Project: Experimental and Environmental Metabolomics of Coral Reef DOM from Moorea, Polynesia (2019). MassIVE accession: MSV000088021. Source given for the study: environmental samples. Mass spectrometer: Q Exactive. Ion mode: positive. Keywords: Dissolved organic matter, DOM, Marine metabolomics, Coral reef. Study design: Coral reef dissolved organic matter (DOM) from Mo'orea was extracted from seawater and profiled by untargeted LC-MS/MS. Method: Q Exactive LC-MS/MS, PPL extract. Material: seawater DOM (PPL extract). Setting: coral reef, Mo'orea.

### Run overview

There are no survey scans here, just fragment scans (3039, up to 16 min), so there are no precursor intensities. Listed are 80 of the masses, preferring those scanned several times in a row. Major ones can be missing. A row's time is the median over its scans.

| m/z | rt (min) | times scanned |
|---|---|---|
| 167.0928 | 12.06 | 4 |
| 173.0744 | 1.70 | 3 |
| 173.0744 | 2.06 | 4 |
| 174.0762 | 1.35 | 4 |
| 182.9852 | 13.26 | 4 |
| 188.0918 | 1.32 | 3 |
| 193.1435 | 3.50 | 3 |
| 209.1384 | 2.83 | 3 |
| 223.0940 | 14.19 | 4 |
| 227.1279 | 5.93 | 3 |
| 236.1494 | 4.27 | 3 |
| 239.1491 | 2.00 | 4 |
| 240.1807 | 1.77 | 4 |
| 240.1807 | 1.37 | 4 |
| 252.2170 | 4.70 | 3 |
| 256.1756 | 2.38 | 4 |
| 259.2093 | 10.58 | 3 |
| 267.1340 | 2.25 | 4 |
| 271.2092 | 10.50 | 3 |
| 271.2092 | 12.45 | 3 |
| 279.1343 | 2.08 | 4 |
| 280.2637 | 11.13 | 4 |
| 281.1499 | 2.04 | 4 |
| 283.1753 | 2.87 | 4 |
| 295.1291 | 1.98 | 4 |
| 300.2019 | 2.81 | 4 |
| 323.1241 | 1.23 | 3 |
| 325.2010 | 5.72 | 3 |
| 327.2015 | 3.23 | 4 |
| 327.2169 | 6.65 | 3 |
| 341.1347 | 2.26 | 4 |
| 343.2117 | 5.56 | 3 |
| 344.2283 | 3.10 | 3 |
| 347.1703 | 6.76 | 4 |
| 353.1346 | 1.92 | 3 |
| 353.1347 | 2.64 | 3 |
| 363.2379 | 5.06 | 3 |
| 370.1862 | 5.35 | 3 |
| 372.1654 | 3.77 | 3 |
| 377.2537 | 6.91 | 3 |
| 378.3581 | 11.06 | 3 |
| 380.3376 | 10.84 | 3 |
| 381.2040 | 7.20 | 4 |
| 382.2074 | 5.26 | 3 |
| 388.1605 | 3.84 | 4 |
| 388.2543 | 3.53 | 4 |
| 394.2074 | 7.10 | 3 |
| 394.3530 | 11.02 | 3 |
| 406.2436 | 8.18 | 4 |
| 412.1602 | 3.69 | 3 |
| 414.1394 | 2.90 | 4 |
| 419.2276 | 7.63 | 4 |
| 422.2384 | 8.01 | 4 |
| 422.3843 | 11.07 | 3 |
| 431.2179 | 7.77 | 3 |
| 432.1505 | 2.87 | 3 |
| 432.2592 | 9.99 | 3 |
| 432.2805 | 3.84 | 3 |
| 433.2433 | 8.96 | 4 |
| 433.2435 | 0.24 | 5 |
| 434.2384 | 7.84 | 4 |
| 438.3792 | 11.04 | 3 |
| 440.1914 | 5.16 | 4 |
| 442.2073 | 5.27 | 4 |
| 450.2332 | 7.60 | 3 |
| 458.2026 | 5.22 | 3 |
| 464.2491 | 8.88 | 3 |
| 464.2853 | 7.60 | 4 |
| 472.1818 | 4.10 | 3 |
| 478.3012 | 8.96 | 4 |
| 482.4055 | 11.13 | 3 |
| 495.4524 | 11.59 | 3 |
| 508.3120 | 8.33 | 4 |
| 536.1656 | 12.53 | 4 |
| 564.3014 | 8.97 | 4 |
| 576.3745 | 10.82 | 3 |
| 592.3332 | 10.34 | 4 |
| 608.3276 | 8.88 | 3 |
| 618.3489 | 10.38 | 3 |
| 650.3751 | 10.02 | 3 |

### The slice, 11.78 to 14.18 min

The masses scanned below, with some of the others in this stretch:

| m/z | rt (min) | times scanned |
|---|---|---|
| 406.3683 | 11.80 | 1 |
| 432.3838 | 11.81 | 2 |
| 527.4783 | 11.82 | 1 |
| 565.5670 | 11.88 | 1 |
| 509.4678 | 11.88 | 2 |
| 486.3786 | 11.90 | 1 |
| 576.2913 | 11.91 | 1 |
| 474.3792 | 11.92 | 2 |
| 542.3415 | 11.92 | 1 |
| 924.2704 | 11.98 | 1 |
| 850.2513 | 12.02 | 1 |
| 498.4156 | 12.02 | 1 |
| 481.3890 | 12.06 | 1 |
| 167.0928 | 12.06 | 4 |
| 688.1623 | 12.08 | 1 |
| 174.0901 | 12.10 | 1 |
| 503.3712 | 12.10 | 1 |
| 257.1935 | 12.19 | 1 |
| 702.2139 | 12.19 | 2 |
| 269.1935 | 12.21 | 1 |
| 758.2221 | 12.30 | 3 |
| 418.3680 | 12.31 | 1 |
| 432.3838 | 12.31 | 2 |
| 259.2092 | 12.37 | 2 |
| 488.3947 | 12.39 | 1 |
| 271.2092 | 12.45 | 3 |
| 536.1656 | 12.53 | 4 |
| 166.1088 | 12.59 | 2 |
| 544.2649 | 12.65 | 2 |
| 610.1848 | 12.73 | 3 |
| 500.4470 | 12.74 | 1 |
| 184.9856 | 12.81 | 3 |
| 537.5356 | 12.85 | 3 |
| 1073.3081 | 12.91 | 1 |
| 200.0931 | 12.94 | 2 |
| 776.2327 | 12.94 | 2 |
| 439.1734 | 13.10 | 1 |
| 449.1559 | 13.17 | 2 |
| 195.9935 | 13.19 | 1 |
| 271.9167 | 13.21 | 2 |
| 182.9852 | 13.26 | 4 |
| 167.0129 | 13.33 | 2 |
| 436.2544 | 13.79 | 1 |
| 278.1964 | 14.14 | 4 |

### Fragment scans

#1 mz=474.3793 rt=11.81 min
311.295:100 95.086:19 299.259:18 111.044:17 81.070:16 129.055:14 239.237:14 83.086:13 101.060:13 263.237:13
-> Best ion formula, uncertain: C26H52NO6+.
Annotated peaks:
- m/z 81.070 C6H9+
- m/z 83.086 C6H11+
- m/z 95.086 C7H11+
- m/z 101.060 C5H9O2+
- m/z 111.044 C6H7O2+
- m/z 239.237 C16H31O+
- m/z 299.259 C18H35O3+ loss of C8H17NO3
- m/z 311.295 C20H39O2+ loss of C6H13NO4

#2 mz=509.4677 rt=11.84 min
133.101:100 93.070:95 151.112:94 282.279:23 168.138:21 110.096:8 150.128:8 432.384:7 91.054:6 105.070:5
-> Best ion formula, uncertain: C31H61N2O3+. This ion alone may not settle the call.
Annotated peaks:
- m/z 91.054 C7H7+
- m/z 93.070 C7H9+
- m/z 105.070 C8H9+
- m/z 110.096 C7H12N+
- m/z 133.101 C10H13+
- m/z 150.128 C10H16N+
- m/z 151.112 C10H15O+
- m/z 168.138 C10H18NO+
- m/z 282.279 C18H36NO+
- m/z 432.384 C28H50NO2+

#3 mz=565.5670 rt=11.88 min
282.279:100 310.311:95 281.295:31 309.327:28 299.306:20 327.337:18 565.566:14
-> Likely N-[2-(hexadecanoylamino)ethyl]octadecanamide, CCCCCCCCCCCCCCCCCC(=O)NCCNC(=O)CCCCCCCCCCCCCCC or a close isomer (C36H72N2O2, [M+H]+).
Annotated peaks:
- m/z 281.295 C18H37N2+
- m/z 282.279 C18H36NO+
- m/z 299.306 C18H39N2O+
- m/z 309.327 C20H41N2+
- m/z 310.311 C20H40NO+
- m/z 327.337 C20H43N2O+
- m/z 565.566 precursor

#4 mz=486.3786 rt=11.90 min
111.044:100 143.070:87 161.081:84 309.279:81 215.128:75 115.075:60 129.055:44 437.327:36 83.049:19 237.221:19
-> Best ion formula, uncertain: C27H52NO6+. A better scan would help confirm this.
Annotated peaks:
- m/z 83.049 C5H7O+
- m/z 111.044 C6H7O2+
- m/z 115.075 C6H11O2+
- m/z 143.070 C7H11O3+
- m/z 161.081 C7H13O4+
- m/z 215.128 C11H19O4+
- m/z 237.221 C16H29O+
- m/z 309.279 C20H37O2+ loss of C7H15NO4
- m/z 437.327 C26H45O5+

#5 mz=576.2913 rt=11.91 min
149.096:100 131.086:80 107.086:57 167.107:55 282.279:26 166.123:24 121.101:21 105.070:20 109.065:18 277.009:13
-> Low-mass fragments fit 167.107 C10H15O2+, 166.123 C10H16NO+, 149.096 C10H13O+, 131.086 C10H11+, 121.101 C9H13+, 109.065 C7H9O+, 107.086 C8H11+, 105.070 C8H9+. Ranked ion formulas (unconfirmed): C29H42N3O9+, score 0.36.

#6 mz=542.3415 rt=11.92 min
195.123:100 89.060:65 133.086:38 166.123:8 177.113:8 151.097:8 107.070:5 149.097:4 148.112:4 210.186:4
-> Low-mass fragments fit 166.123 C10H16NO+, 151.097 C6H15O4+, 133.086 C6H13O3+, 89.060 C4H9O2+.

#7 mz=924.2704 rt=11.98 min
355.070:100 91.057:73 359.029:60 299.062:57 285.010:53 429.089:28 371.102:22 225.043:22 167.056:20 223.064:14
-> Reads as siloxane background ion.

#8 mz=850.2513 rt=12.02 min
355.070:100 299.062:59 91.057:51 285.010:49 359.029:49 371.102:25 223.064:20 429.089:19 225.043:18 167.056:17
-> Reads as siloxane background ion.

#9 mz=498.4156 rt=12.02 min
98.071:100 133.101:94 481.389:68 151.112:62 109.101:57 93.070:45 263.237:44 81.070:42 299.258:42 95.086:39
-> Ion C29H56NO5+, likely [M+NH4]+ of C29H52O5; structure open.
Annotated peaks:
- m/z 81.070 C6H9+
- m/z 93.070 C7H9+
- m/z 95.086 C7H11+
- m/z 109.101 C8H13+
- m/z 133.101 C10H13+
- m/z 151.112 C10H15O+
- m/z 263.237 C18H31O+
- m/z 299.258 C18H35O3+ loss of C11H21NO2
- m/z 481.389 C29H53O5+ loss of NH3

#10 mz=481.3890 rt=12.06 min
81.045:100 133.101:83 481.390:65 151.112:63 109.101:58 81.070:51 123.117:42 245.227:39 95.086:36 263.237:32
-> Appears at about the same time as scan 9, and the two masses fit one molecule, C29H52O5, as [M+NH4]+ there and [M+H]+ here. So this ion is probably C29H53O5+.
Annotated peaks:
- m/z 81.070 C6H9+
- m/z 95.086 C7H11+
- m/z 109.101 C8H13+
- m/z 123.117 C9H15+
- m/z 133.101 C10H13+
- m/z 151.112 C10H15O+
- m/z 245.227 C18H29+
- m/z 263.237 C18H31O+
- m/z 481.390 precursor

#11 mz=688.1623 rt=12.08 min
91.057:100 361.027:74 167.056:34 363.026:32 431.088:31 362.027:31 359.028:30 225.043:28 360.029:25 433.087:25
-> Reads as siloxane background ion.

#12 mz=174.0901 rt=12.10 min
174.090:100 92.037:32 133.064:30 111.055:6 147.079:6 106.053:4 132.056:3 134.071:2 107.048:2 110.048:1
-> Low-mass fragments fit 134.071 C7H8N3+, 132.056 C7H6N3+.

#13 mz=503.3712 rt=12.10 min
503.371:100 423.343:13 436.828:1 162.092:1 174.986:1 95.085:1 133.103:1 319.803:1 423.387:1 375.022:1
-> Appears at about the same time as scan 9, and together they fit one molecule, C29H52O5, as [M+NH4]+ there and [M+Na]+ here. The ion is then C29H52NaO5+.

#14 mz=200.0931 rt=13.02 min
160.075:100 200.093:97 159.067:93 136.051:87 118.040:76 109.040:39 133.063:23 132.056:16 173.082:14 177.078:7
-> Ion formula C10H10N5+; adduct and structure open.
Annotated peaks:
- m/z 118.040 C6H4N3+ loss of C4H6N2
- m/z 132.056 C7H6N3+ loss of C3H4N2
- m/z 133.063 C7H7N3+•
- m/z 159.067 C8H7N4+ loss of C2H3N
- m/z 160.075 C8H8N4+•
- m/z 173.082 C9H9N4+ loss of HCN
- m/z 200.093 precursor

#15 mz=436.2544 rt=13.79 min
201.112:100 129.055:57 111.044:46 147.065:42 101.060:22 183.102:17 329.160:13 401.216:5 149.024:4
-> [M+NH4]+ of C20H34O9: (AA-BD)2 linear, O=C(O)CCCCC(=O)OCCCCOC(=O)CCCCC(=O)OCCCCO, or an isomer much like it.
Annotated peaks:
- m/z 101.060 C5H9O2+
- m/z 111.044 C6H7O2+
- m/z 183.102 C10H15O3+
- m/z 201.112 C10H17O4+
- m/z 401.216 C20H33O8+ loss of H2O + NH3
Candidates for C20H34O9 [M+NH4]+, with the chance of each:
- (AA-BD)2 linear, O=C(O)CCCCC(=O)OCCCCOC(=O)CCCCC(=O)OCCCCO: 41%
- something else: 59%

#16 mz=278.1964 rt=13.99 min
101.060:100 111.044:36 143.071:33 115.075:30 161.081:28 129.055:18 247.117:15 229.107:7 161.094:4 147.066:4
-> Ion C13H28NO5+, likely [M+NH4]+ of C13H24O5; structure open.
Annotated peaks:
- m/z 101.060 C5H9O2+ loss of C8H19NO3
- m/z 111.044 C6H7O2+
- m/z 115.075 C6H11O2+ loss of C7H17NO3
- m/z 143.071 C7H11O3+
- m/z 161.081 C7H13O4+ loss of C6H15NO

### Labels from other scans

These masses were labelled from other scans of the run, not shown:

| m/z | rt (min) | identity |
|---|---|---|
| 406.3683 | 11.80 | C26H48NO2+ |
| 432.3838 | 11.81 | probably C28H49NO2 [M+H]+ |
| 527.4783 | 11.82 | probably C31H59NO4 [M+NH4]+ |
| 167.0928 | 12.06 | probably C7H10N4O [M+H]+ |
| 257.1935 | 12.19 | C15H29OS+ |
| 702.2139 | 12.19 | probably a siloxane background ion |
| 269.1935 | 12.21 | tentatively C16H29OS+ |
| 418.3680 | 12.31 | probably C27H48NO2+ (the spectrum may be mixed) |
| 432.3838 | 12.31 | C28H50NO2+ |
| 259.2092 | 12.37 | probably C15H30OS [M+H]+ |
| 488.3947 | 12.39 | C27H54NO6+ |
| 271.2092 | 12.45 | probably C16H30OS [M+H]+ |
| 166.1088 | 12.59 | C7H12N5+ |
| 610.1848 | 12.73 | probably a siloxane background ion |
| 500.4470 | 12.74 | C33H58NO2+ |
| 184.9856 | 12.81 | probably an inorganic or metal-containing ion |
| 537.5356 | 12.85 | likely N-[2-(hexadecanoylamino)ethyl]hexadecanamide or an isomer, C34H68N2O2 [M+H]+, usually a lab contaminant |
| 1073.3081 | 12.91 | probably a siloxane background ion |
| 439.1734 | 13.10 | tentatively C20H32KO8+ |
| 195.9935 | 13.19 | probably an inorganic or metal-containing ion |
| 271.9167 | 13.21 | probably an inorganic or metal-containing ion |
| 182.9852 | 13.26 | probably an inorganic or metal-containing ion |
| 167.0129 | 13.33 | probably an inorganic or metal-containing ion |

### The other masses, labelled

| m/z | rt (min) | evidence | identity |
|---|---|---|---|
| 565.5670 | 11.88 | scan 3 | likely N-[2-(hexadecanoylamino)ethyl]octadecanamide or an isomer, C36H72N2O2 [M+H]+, usually a lab contaminant |
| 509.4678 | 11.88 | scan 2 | tentatively C31H61N2O3+ |
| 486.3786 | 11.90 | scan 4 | tentatively C27H52NO6+ |
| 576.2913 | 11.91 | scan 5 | no label |
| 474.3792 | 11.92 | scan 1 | tentatively C26H52NO6+ |
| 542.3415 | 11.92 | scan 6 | no label |
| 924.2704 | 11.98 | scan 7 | probably a siloxane background ion |
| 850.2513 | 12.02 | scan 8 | probably a siloxane background ion |
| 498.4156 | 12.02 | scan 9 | probably C29H52O5 [M+NH4]+ |
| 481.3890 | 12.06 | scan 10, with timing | probably [M+H]+ of the molecule that gives 498.4156 (C29H52O5) |
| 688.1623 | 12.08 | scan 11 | probably a siloxane background ion |
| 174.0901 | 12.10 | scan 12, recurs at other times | no label (perhaps background, or a peak's tail) |
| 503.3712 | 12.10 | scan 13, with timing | probably [M+Na]+ of the molecule that gives 498.4156 (C29H52O5) |
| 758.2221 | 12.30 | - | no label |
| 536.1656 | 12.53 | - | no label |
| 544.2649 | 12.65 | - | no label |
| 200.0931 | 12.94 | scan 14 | C10H10N5+ |
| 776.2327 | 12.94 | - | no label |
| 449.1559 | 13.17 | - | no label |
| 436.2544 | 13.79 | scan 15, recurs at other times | (AA-BD)2 linear or an isomer, C20H34O9 [M+NH4]+, usually a lab contaminant (perhaps background, or a peak's tail) |
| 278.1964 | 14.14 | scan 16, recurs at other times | probably C13H24O5 [M+NH4]+ (perhaps background, or a peak's tail) |

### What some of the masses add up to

- At 12.02 min, 3 masses probably come from one molecule, C29H52O5: 498.4156 [M+NH4]+, 481.3890 [M+H]+ and 503.3712 [M+Na]+.